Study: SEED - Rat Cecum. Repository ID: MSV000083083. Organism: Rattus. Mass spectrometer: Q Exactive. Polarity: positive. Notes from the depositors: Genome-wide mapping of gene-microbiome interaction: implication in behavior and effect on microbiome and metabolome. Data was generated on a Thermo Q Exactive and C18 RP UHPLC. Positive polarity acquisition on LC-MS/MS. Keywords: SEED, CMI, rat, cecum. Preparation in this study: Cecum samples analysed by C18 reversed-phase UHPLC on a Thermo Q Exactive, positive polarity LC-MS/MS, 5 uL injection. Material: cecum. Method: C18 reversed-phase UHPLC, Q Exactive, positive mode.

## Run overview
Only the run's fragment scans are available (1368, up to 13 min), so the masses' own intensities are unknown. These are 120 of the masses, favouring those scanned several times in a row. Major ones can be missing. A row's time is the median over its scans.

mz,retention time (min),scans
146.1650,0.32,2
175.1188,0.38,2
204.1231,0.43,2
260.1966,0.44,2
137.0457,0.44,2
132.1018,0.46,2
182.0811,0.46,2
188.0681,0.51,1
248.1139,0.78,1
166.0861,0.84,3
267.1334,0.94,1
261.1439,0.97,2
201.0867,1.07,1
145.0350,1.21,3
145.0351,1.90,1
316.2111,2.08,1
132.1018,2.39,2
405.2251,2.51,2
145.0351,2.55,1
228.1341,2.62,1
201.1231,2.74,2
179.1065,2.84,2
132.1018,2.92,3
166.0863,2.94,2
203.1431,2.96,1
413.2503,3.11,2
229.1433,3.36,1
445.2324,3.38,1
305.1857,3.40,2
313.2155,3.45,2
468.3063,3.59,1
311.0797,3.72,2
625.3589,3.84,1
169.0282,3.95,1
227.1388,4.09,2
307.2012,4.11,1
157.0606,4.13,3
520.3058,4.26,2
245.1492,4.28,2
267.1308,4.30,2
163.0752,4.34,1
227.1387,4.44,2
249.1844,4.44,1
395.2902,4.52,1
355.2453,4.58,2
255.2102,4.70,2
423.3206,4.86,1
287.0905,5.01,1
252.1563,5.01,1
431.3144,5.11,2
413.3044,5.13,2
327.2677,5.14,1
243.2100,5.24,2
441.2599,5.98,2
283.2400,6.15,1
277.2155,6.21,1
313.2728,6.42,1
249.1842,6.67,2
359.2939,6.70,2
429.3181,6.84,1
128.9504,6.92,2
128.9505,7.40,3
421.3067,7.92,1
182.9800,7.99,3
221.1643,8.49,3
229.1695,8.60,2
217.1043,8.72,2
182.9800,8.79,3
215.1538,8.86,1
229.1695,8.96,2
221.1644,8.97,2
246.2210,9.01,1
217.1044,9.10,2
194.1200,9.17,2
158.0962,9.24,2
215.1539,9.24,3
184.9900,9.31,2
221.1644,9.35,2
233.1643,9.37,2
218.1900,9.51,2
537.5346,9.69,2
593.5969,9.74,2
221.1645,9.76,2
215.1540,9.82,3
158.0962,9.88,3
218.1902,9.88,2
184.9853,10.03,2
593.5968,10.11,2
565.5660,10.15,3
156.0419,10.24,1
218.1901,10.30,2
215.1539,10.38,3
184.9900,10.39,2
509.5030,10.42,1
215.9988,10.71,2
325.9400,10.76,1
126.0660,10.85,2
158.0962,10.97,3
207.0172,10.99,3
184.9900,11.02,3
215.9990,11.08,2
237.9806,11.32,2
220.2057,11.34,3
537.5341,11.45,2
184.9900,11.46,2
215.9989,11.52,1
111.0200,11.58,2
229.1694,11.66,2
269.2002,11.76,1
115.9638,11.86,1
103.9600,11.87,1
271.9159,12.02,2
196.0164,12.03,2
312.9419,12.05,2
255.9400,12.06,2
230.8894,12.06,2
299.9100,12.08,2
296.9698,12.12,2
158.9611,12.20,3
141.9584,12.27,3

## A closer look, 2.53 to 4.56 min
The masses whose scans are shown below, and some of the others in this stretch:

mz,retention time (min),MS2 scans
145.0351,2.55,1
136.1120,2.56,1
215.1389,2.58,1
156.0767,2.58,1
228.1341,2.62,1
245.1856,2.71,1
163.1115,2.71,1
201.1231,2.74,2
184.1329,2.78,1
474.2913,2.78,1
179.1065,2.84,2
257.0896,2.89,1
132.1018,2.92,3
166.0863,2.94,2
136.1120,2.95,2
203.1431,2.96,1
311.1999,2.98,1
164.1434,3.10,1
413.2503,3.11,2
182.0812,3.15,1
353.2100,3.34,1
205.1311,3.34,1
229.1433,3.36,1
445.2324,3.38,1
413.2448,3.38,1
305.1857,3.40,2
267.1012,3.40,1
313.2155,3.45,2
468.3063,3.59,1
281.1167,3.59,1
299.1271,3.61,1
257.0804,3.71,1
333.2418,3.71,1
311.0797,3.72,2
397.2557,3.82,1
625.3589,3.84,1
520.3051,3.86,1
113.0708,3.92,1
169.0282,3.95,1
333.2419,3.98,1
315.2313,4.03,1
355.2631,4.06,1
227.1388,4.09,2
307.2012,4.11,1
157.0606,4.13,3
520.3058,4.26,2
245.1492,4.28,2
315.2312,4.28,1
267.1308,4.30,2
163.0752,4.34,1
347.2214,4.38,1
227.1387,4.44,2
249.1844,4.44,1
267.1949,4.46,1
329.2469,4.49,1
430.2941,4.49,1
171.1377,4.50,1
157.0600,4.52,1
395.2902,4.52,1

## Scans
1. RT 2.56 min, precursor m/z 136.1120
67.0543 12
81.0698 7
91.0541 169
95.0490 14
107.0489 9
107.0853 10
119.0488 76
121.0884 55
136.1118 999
Ion formula C9H14N+; adduct and structure open.
Peaks: m/z 136.1118 C9H14N+ precursor | m/z 121.0884 C8H11N+• | m/z 107.0853 C8H11+ (loss of CH3N) | m/z 91.0541 C7H7+ (loss of C2H7N) | m/z 81.0698 C6H9+ (loss of C3H5N) | m/z 67.0543 C5H7+ (loss of C4H7N)

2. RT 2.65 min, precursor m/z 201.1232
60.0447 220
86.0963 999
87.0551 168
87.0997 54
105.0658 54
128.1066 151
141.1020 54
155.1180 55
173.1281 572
Likely formula C9H16N2O3 ([M+H]+, ion C9H17N2O3+).
Peaks: m/z 173.1281 C8H17N2O2+ (loss of CO) | m/z 155.1180 C8H15N2O+ (loss of CH2O2) | m/z 141.1020 C7H13N2O+ (loss of C2H4O2) | m/z 128.1066 C7H14NO+ (loss of C2H3NO2) | m/z 105.0658 C3H9N2O2+ (loss of C6H8O) | m/z 87.0551 C3H7N2O+ (loss of C6H10O2) | m/z 86.0963 C5H12N+ (loss of C4H5NO3) | m/z 60.0447 C2H6NO+ (loss of C7H11NO2)
Structure candidates for C9H16N2O3 [M+H]+, most likely first: 22% Cyclo-(Ile-Ser), CCC(C)C1NC(=O)C(CO)NC1=O | 19% CC(C)CC1N=C(O)C(CO)N=C1O | 59% not listed

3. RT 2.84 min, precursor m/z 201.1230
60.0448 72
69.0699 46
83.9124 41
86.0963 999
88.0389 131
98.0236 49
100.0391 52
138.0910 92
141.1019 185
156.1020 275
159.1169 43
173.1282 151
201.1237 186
Ion formula C9H17N2O3+; adduct and structure open.
Peaks: m/z 201.1237 C9H17N2O3+ precursor | m/z 173.1282 C8H17N2O2+ (loss of CO) | m/z 156.1020 C8H14NO2+ (loss of CH3NO) | m/z 141.1019 C7H13N2O+ (loss of C2H4O2) | m/z 138.0910 C8H12NO+ (loss of CH5NO2) | m/z 100.0391 C4H6NO2+ (loss of C5H11NO) | m/z 98.0236 C4H4NO2+ (loss of C5H13NO) | m/z 88.0389 C3H6NO2+ (loss of C6H11NO) | m/z 86.0963 C5H12N+ (loss of C4H5NO3) | m/z 69.0699 C5H9+ (loss of C4H8N2O3) | m/z 60.0448 C2H6NO+ (loss of C7H11NO2)
Structure candidates for C9H16N2O3 [M+H]+, most likely first: 11% CC(C)CC1N=C(O)C(CO)N=C1O | 4% Cyclo-(Ile-Ser), CCC(C)C1NC(=O)C(CO)NC1=O | 85% not listed

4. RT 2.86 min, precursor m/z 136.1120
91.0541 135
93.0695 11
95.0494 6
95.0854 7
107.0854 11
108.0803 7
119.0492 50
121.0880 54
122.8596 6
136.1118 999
Ion formula C9H14N+; adduct and structure open.
Peaks: m/z 136.1118 C9H14N+ precursor | m/z 121.0880 C8H11N+• | m/z 108.0803 C7H10N+ (loss of C2H4) | m/z 107.0854 C8H11+ (loss of CH3N) | m/z 95.0854 C7H11+ (loss of C2H3N) | m/z 93.0695 C7H9+ (loss of C2H5N) | m/z 91.0541 C7H7+ (loss of C2H7N)

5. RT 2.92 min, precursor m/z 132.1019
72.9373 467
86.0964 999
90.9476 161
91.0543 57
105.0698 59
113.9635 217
Likely formula C6H13NO2 ([M+H]+, ion C6H14NO2+).
Peaks: m/z 86.0964 C5H12N+ (loss of CH2O2)
Structure candidates for C6H13NO2 [M+H]+, most likely first: 50% Isoleucine, CCC(C)C(N)C(=O)O | 6% Leucine, CC(C)CC(N)C(=O)O | 44% not listed

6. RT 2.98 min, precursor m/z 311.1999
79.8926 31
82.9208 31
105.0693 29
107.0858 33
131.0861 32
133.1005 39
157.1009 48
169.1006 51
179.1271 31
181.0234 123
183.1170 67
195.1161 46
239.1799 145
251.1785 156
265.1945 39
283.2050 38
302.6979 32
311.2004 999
Ion formula C21H27O2+; adduct and structure open.
Peaks: m/z 311.2004 C21H27O2+ precursor | m/z 283.2050 C20H27O+ (loss of CO) | m/z 265.1945 C20H25+ (loss of CH2O2) | m/z 251.1785 C19H23+ (loss of C2H4O2) | m/z 239.1799 C18H23+ (loss of C3H4O2) | m/z 195.1161 C15H15+ (loss of C6H12O2) | m/z 183.1170 C14H15+ (loss of C7H12O2) | m/z 169.1006 C13H13+ (loss of C8H14O2) | m/z 157.1009 C12H13+ (loss of C9H14O2) | m/z 133.1005 C10H13+ (loss of C11H14O2) | m/z 131.0861 C10H11+ (loss of C11H16O2) | m/z 107.0858 C8H11+ | m/z 105.0693 C8H9+
Structure candidates for C21H30O4 [M+H-2H2O]+, most likely first: 11% 3beta-Acetoxy-19-hydroxyandrost-5-en-17-one, CC(=O)OC1CCC2(CO)C(=CCC3C4CCC(=O)C4(C)CCC32)C1 | 89% not listed

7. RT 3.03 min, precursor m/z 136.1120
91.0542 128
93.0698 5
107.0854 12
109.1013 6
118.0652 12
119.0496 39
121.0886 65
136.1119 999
Ion formula C9H14N+; adduct and structure open.
Peaks: m/z 136.1119 C9H14N+ precursor | m/z 121.0886 C8H11N+• | m/z 109.1013 C8H13+ (loss of HCN) | m/z 107.0854 C8H11+ (loss of CH3N) | m/z 93.0698 C7H9+ (loss of C2H5N) | m/z 91.0542 C7H7+ (loss of C2H7N)

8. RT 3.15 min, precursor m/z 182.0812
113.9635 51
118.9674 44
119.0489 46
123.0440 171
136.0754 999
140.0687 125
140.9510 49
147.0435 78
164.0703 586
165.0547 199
Likely formula C9H11NO3 ([M+H]+, ion C9H12NO3+).
Peaks: m/z 165.0547 C9H9O3+ (loss of NH3) | m/z 164.0703 C9H10NO2+ (loss of H2O) | m/z 147.0435 C9H7O2+ (loss of H2O + NH3) | m/z 136.0754 C8H10NO+ (loss of CH2O2) | m/z 123.0440 C7H7O2+ (loss of C2H5NO) | m/z 119.0489 C8H7O+ (loss of CH5NO2)
Structure candidates for C9H11NO3 [M+H]+, most likely first: 13% Tyrosine, NC(Cc1ccc(O)cc1)C(=O)O | 87% not listed

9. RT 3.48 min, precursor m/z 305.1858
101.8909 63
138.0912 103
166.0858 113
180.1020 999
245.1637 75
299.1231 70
Ion formula C17H25N2O3+; adduct and structure open.
Peaks: m/z 245.1637 C15H21N2O+ (loss of C2H4O2) | m/z 180.1020 C10H14NO2+ (loss of C7H11NO) | m/z 166.0858 C9H12NO2+ (loss of C8H13NO) | m/z 138.0912 C8H12NO+ (loss of C9H13NO2)

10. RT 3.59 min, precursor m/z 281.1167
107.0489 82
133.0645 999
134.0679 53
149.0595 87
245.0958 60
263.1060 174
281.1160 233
Ion formula C18H17O3+; adduct and structure open. Class: Furanoid lignans.
Peaks: m/z 281.1160 C18H17O3+ precursor | m/z 263.1060 C18H15O2+ (loss of H2O) | m/z 245.0958 C18H13O+ (loss of 2 H2O) | m/z 149.0595 C9H9O2+ (loss of C9H8O) | m/z 133.0645 C9H9O+ (loss of C9H8O2) | m/z 107.0489 C7H7O+ (loss of C11H10O2)

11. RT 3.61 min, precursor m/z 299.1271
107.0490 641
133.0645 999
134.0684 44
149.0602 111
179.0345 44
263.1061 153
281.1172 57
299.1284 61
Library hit: Enterolactone; C18H18O4; [M+H]+; c1ccc(CC2COC(=O)C2Cc2cccc(O)c2)cc1O.
Peaks: m/z 299.1284 C18H19O4+ precursor | m/z 281.1172 C18H17O3+ (loss of H2O) | m/z 263.1061 C18H15O2+ (loss of 2 H2O) | m/z 149.0602 C9H9O2+ (loss of C9H10O2) | m/z 133.0645 C9H9O+ (loss of C9H10O3) | m/z 107.0490 C7H7O+ (*Cc1cccc(O)c1)

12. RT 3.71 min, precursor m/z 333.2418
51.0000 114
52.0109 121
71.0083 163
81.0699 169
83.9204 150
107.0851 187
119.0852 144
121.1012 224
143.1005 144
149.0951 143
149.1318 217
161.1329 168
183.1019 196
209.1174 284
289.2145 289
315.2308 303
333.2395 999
Ion formula C21H33O3+; adduct and structure open.
Peaks: m/z 333.2395 C21H33O3+ precursor | m/z 315.2308 C21H31O2+ (loss of H2O) | m/z 209.1174 C12H17O3+ (loss of C9H16) | m/z 183.1019 C10H15O3+ (loss of C11H18) | m/z 161.1329 C12H17+ (loss of C9H16O3) | m/z 149.1318 C11H17+ (loss of C10H16O3) | m/z 149.0951 C10H13O+ (loss of C11H20O2) | m/z 121.1012 C9H13+ | m/z 119.0852 C9H11+ | m/z 107.0851 C8H11+ | m/z 81.0699 C6H9+
Structure candidates for C21H32O3 [M+H]+, most likely first: 20% CC12CCCCC1CCC1C2C(=O)CC2(C)C1CCC21OCCO1 | 7% Alfaxalone, CC(=O)C1CCC2C3CCC4CC(O)CCC4(C)C3C(=O)CC12C | 6% oxymetholone, CC12CC(=CO)C(=O)CC1CCC1C2CCC2(C)C1CCC2(C)O | 6% CC12CCC3(C=C1CCC1C2CCC2(C)C(O)CCC12)OCCO3 | 6% CC(=O)C1(O)CCC2C3CCC4C=C(O)CCC4(C)C3CCC21C | 55% not listed

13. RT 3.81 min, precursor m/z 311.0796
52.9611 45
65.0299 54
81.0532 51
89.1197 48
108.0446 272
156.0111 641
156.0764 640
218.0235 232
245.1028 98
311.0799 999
Level 2: Sulfadimethoxine | C12H14N4O4S | [M+H]+ | COc1cc(NS(=O)(=O)c2ccc(N)cc2)nc(OC)n1.
Peaks: m/z 311.0799 C12H15N4O4S+ precursor | m/z 245.1028 C12H13N4O2+ (loss of H2O2S) | m/z 218.0235 C6H8N3O4S+ (*S(=O)(=O)Nc1cc(OC)nc(OC)n1) | m/z 156.0764 C6H10N3O2+ (*Nc1cc(OC)nc(OC)n1) | m/z 156.0111 C6H6NO2S+ (*S(=O)(=O)c1ccc(N)cc1) | m/z 108.0446 C6H6NO+

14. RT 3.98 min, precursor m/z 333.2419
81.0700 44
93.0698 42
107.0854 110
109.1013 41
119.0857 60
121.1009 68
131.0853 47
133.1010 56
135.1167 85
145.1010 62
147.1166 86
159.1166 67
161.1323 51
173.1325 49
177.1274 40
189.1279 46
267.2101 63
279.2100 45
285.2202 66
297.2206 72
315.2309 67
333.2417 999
C21H32O3, [M+H]+: Alfaxalone or an isomer (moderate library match). CC12CC(=O)C3C(CCC4CC(O)CCC43C)C1CCC2C(C)=O. Belongs to Lipids and lipid-like molecules > Steroids and steroid derivatives.
Peaks: m/z 333.2417 C21H33O3+ precursor | m/z 315.2309 C21H31O2+ (loss of H2O) | m/z 297.2206 C21H29O+ (loss of 2 H2O) | m/z 279.2100 C21H27+ (loss of 3 H2O) | m/z 173.1325 C13H17+ (loss of C8H16O3) | m/z 159.1166 C12H15+ (loss of C9H18O3) | m/z 147.1166 C11H15+ (loss of C10H18O3) | m/z 145.1010 C11H13+ (loss of C10H20O3) | m/z 135.1167 C10H15+ (loss of C11H18O3) | m/z 133.1010 C10H13+ | m/z 131.0853 C10H11+ | m/z 121.1009 C9H13+ | m/z 119.0857 C9H11+ | m/z 109.1013 C8H13+ | m/z 107.0854 C8H11+ | m/z 93.0698 C7H9+ | m/z 81.0700 C6H9+

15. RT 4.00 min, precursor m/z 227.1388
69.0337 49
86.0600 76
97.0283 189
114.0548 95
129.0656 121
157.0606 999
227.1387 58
Likely formula C11H18N2O3 ([M+H]+, ion C11H19N2O3+). Class: Azolidines.
Peaks: m/z 227.1387 C11H19N2O3+ precursor | m/z 157.0606 C6H9N2O3+ (loss of C5H10) | m/z 129.0656 C5H9N2O2+ (loss of C6H10O) | m/z 114.0548 C5H8NO2+ (loss of C6H11NO) | m/z 97.0283 C5H5O2+ (loss of C6H14N2O) | m/z 86.0600 C4H8NO+ (loss of C7H11NO2) | m/z 69.0337 C4H5O+ (loss of C7H14N2O2)

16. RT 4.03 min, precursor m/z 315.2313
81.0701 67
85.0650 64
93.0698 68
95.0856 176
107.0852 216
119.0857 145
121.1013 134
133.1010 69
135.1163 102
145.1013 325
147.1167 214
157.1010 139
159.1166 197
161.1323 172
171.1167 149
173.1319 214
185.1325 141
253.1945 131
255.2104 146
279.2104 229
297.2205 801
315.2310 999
Ion formula C21H31O2+; adduct and structure open.
Peaks: m/z 315.2310 C21H31O2+ precursor | m/z 297.2205 C21H29O+ (loss of H2O) | m/z 279.2104 C21H27+ (loss of 2 H2O) | m/z 255.2104 C19H27+ (loss of C2H4O2) | m/z 253.1945 C19H25+ (loss of C2H6O2) | m/z 185.1325 C14H17+ (loss of C7H14O2) | m/z 173.1319 C13H17+ (loss of C8H14O2) | m/z 171.1167 C13H15+ (loss of C8H16O2) | m/z 161.1323 C12H17+ (loss of C9H14O2) | m/z 159.1166 C12H15+ (loss of C9H16O2) | m/z 157.1010 C12H13+ (loss of C9H18O2) | m/z 147.1167 C11H15+ (loss of C10H16O2) | m/z 145.1013 C11H13+ (loss of C10H18O2) | m/z 135.1163 C10H15+ (loss of C11H16O2) | m/z 133.1010 C10H13+ (loss of C11H18O2) | m/z 121.1013 C9H13+ (loss of C12H18O2) | m/z 119.0857 C9H11+ (loss of C12H20O2) | m/z 107.0852 C8H11+ | m/z 95.0856 C7H11+ | m/z 93.0698 C7H9+ | m/z 85.0650 C5H9O+ | m/z 81.0701 C6H9+

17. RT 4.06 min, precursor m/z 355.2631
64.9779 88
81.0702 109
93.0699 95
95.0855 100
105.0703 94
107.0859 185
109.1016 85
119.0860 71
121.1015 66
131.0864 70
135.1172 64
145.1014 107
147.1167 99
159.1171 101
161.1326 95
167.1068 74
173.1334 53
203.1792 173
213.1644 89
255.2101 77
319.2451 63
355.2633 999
Ion formula C24H35O2+; adduct and structure open. Class: Steroids and steroid derivatives.
Peaks: m/z 355.2633 C24H35O2+ precursor | m/z 255.2101 C19H27+ (loss of C5H8O2) | m/z 213.1644 C16H21+ (loss of C8H14O2) | m/z 203.1792 C15H23+ (loss of C9H12O2) | m/z 167.1068 C10H15O2+ (loss of C14H20) | m/z 161.1326 C12H17+ (loss of C12H18O2) | m/z 159.1171 C12H15+ (loss of C12H20O2) | m/z 147.1167 C11H15+ | m/z 145.1014 C11H13+ | m/z 135.1172 C10H15+ | m/z 121.1015 C9H13+ | m/z 119.0860 C9H11+ | m/z 109.1016 C8H13+ | m/z 107.0859 C8H11+ | m/z 105.0703 C8H9+ | m/z 95.0855 C7H11+ | m/z 93.0699 C7H9+ | m/z 81.0702 C6H9+
Structure candidates for C24H38O4 [M+H-2H2O]+, most likely first: 10% CC(CCC(=O)O)C1C=CC2C3C(O)CC4CC(O)CCC4(C)C3CCC12C (in silico) | 90% not listed

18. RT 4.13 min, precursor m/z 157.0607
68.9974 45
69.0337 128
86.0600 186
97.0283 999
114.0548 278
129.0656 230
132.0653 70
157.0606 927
Ion formula C6H9N2O3+; adduct and structure open. Class: Diazines. Possibly formed in the source.
Peaks: m/z 157.0606 C6H9N2O3+ precursor | m/z 129.0656 C5H9N2O2+ (loss of CO) | m/z 114.0548 C5H8NO2+ (loss of HNCO) | m/z 97.0283 C5H5O2+ (loss of CH4N2O) | m/z 86.0600 C4H8NO+ (loss of C2HNO2) | m/z 69.0337 C4H5O+ (loss of C2H4N2O2) | m/z 68.9974 C3HO2+ (loss of C3H8N2O)

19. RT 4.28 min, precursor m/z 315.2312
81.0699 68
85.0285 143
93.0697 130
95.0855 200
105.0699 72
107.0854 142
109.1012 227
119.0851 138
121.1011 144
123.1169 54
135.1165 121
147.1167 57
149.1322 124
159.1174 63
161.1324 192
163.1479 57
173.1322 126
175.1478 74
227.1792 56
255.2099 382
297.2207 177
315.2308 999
Ion formula C21H31O2+; adduct and structure open.
Peaks: m/z 315.2308 C21H31O2+ precursor | m/z 297.2207 C21H29O+ (loss of H2O) | m/z 255.2099 C19H27+ (loss of C2H4O2) | m/z 227.1792 C17H23+ (loss of C4H8O2) | m/z 175.1478 C13H19+ (loss of C8H12O2) | m/z 173.1322 C13H17+ (loss of C8H14O2) | m/z 163.1479 C12H19+ (loss of C9H12O2) | m/z 161.1324 C12H17+ (loss of C9H14O2) | m/z 159.1174 C12H15+ (loss of C9H16O2) | m/z 149.1322 C11H17+ (loss of C10H14O2) | m/z 147.1167 C11H15+ (loss of C10H16O2) | m/z 135.1165 C10H15+ (loss of C11H16O2) | m/z 123.1169 C9H15+ (loss of C12H16O2) | m/z 121.1011 C9H13+ (loss of C12H18O2) | m/z 119.0851 C9H11+ (loss of C12H20O2) | m/z 109.1012 C8H13+ | m/z 107.0854 C8H11+ | m/z 105.0699 C8H9+ | m/z 95.0855 C7H11+ | m/z 93.0697 C7H9+ | m/z 85.0285 C4H5O2+ | m/z 81.0699 C6H9+

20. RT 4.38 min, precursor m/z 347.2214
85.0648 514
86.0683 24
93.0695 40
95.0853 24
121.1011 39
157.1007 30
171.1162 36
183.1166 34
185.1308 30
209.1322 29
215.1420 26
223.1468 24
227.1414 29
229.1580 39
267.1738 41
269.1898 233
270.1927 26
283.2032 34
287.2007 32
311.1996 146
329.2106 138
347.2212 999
Likely formula C21H30O4 ([M+H]+, ion C21H31O4+). Class: Steroids and steroid derivatives.
Peaks: m/z 347.2212 C21H31O4+ precursor | m/z 329.2106 C21H29O3+ (loss of H2O) | m/z 311.1996 C21H27O2+ (loss of 2 H2O) | m/z 287.2007 C19H27O2+ (loss of C2H4O2) | m/z 269.1898 C19H25O+ (loss of C2H6O3) | m/z 267.1738 C19H23O+ | m/z 229.1580 C16H21O+ (loss of C5H10O3) | m/z 215.1420 C15H19O+ (loss of C6H12O3) | m/z 183.1166 C14H15+ (loss of C7H16O4) | m/z 171.1162 C13H15+ (loss of C8H16O4) | m/z 157.1007 C12H13+ (loss of C9H18O4) | m/z 121.1011 C9H13+ | m/z 95.0853 C7H11+ | m/z 93.0695 C7H9+ | m/z 85.0648 C5H9O+
Structure candidates for C21H30O4 [M+H]+, most likely first: 11% CC(=O)C1CCC2C3=CC(=O)C4CC(O)CCC4(C)C3C(O)CC12C | 6% CC(=O)C1CCC2C3=CC(=O)C4CC(O)C(O)CC4(C)C3CCC12C | 5% CC(=O)C1CCC2C3C(=O)C=C4CC(O)CCC4(C)C3C(O)CC12C | 4% CC(=O)C1CCC2C3CC(O)C4=CC(=O)CC(O)C4(C)C3CCC12C | 74% not listed

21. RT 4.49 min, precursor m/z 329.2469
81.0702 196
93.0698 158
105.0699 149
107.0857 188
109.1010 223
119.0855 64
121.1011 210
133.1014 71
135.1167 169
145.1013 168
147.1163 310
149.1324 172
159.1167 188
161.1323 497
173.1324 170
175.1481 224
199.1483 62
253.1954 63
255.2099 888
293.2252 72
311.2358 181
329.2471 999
Ion formula C22H33O2+; adduct and structure open. Class: Steroids and steroid derivatives.
Peaks: m/z 329.2471 C22H33O2+ precursor | m/z 311.2358 C22H31O+ (loss of H2O) | m/z 293.2252 C22H29+ (loss of 2 H2O) | m/z 255.2099 C19H27+ (loss of C3H6O2) | m/z 253.1954 C19H25+ (loss of C3H8O2) | m/z 199.1483 C15H19+ (loss of C7H14O2) | m/z 175.1481 C13H19+ (loss of C9H14O2) | m/z 173.1324 C13H17+ (loss of C9H16O2) | m/z 161.1323 C12H17+ (loss of C10H16O2) | m/z 159.1167 C12H15+ (loss of C10H18O2) | m/z 149.1324 C11H17+ (loss of C11H16O2) | m/z 147.1163 C11H15+ (loss of C11H18O2) | m/z 145.1013 C11H13+ (loss of C11H20O2) | m/z 135.1167 C10H15+ (loss of C12H18O2) | m/z 133.1014 C10H13+ (loss of C12H20O2) | m/z 121.1011 C9H13+ | m/z 119.0855 C9H11+ | m/z 109.1010 C8H13+ | m/z 107.0857 C8H11+ | m/z 105.0699 C8H9+ | m/z 93.0698 C7H9+ | m/z 81.0702 C6H9+

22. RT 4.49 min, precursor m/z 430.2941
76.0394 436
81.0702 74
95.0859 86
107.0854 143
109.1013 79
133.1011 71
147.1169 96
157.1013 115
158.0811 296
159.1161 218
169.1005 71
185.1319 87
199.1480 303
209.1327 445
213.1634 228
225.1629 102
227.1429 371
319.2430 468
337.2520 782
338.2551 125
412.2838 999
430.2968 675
[M+H-2H2O]+, C26H43NO6, CC(CCC(=O)NCC(=O)O)C1CCC2C3C(O)CC4CC(O)CCC4(C)C3CC(O)C12C, glycocholic acid [level 2].
Peaks: m/z 430.2968 C26H40NO4+ precursor | m/z 412.2838 C26H38NO3+ (loss of H2O) | m/z 337.2520 C24H33O+ (loss of C2H7NO3) | m/z 319.2430 C24H31+ | m/z 227.1429 C16H19O+ | m/z 225.1629 C17H21+ | m/z 213.1634 C16H21+ | m/z 209.1327 C16H17+ | m/z 199.1480 C15H19+ | m/z 185.1319 C14H17+ | m/z 169.1005 C13H13+ | m/z 159.1161 C12H15+ | m/z 158.0811 C7H12NO3+ (*C(C)CCC(=O)NCC(=O)O) | m/z 157.1013 C12H13+ | m/z 147.1169 C11H15+ | m/z 133.1011 C10H13+ | m/z 109.1013 C8H13+ | m/z 107.0854 C8H11+ | m/z 95.0859 C7H11+ | m/z 81.0702 C6H9+ | m/z 76.0394 C2H6NO2+

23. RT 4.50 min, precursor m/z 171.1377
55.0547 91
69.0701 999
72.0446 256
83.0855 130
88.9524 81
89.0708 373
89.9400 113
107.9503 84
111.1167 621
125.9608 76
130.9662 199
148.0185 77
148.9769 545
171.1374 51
Ion formula C10H19O2+; adduct and structure open.
Peaks: m/z 171.1374 C10H19O2+ precursor | m/z 111.1167 C8H15+ (loss of C2H4O2) | m/z 83.0855 C6H11+ (loss of C4H8O2) | m/z 69.0701 C5H9+ (loss of C5H10O2) | m/z 55.0547 C4H7+ (loss of C6H12O2)

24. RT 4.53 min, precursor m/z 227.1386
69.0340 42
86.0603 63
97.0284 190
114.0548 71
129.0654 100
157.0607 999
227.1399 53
Ion formula C11H19N2O3+; adduct and structure open. Class: Diazines.
Peaks: m/z 227.1399 C11H19N2O3+ precursor | m/z 157.0607 C6H9N2O3+ (loss of C5H10) | m/z 129.0654 C5H9N2O2+ (loss of C6H10O) | m/z 114.0548 C5H8NO2+ (loss of C6H11NO) | m/z 97.0284 C5H5O2+ (loss of C6H14N2O) | m/z 86.0603 C4H8NO+ (loss of C7H11NO2) | m/z 69.0340 C4H5O+ (loss of C7H14N2O2)

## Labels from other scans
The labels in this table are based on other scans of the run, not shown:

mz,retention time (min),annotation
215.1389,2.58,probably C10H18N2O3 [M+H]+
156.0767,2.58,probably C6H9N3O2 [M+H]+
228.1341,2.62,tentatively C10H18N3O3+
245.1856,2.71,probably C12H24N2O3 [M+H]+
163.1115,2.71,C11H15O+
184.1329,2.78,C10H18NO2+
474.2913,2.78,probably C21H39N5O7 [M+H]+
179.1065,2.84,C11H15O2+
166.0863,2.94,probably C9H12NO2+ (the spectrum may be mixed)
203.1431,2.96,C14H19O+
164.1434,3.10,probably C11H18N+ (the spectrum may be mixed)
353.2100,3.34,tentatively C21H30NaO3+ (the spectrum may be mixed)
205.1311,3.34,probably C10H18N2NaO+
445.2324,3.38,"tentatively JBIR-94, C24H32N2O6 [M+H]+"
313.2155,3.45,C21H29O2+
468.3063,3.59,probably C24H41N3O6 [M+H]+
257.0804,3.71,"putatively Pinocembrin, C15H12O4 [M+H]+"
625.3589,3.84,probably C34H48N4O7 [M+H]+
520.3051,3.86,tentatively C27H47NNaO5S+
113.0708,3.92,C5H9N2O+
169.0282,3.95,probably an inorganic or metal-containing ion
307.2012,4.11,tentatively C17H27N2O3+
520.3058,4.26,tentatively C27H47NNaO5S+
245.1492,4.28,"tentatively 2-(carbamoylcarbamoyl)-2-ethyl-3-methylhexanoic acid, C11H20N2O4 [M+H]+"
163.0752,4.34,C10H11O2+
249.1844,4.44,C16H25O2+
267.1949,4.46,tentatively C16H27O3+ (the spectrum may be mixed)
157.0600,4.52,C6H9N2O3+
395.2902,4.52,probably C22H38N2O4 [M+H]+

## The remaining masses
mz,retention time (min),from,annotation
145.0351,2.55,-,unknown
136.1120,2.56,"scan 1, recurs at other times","C9H14N+ (perhaps background, or a peak's tail)"
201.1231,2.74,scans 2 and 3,probably C9H16N2O3 [M+H]+
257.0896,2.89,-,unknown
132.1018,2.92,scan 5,probably C6H13NO2 [M+H]+
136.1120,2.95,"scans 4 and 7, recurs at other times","C9H14N+ (perhaps background, or a peak's tail)"
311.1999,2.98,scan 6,C21H27O2+
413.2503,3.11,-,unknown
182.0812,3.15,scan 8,probably C9H11NO3 [M+H]+
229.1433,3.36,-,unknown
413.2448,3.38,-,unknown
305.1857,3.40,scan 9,C17H25N2O3+
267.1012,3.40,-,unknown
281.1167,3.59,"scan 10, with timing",probably [M+H-H2O]+ of the molecule that gives 299.1271 (putatively Enterolactone)
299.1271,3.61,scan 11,"putatively Enterolactone, C18H18O4 [M+H]+"
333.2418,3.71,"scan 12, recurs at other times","C21H33O3+ (perhaps background, or a peak's tail)"
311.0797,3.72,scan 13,"putatively Sulfadimethoxine, C12H14N4O4S [M+H]+, often an added standard"
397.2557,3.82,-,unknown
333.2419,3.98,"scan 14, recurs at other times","tentatively Alfaxalone or an isomer, C21H32O3 [M+H]+ (perhaps background, or a peak's tail)"
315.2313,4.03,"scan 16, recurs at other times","C21H31O2+ (perhaps background, or a peak's tail)"
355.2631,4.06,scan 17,C24H35O2+
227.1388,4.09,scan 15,probably C11H18N2O3 [M+H]+
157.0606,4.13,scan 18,C6H9N2O3+
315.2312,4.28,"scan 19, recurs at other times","C21H31O2+ (perhaps background, or a peak's tail)"
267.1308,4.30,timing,probably [M+Na]+ of the molecule that gives 245.1492 (C11H20N2O4)
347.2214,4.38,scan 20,probably C21H30O4 [M+H]+
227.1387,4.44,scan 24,C11H19N2O3+
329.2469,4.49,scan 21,C22H33O2+
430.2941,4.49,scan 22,"putatively glycocholic acid, C26H43NO6 [M+H-2H2O]+"
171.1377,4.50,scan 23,C10H19O2+

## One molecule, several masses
- At 3.61 min, 2 masses probably come from one molecule, putatively Enterolactone (C18H18O4): 299.1271 [M+H]+ and 281.1167 [M+H-H2O]+.
- At 4.28 min, 2 masses probably come from one molecule, tentatively 2-(carbamoylcarbamoyl)-2-ethyl-3-methylhexanoic acid (C11H20N2O4): 245.1492 [M+H]+ and 267.1308 [M+Na]+.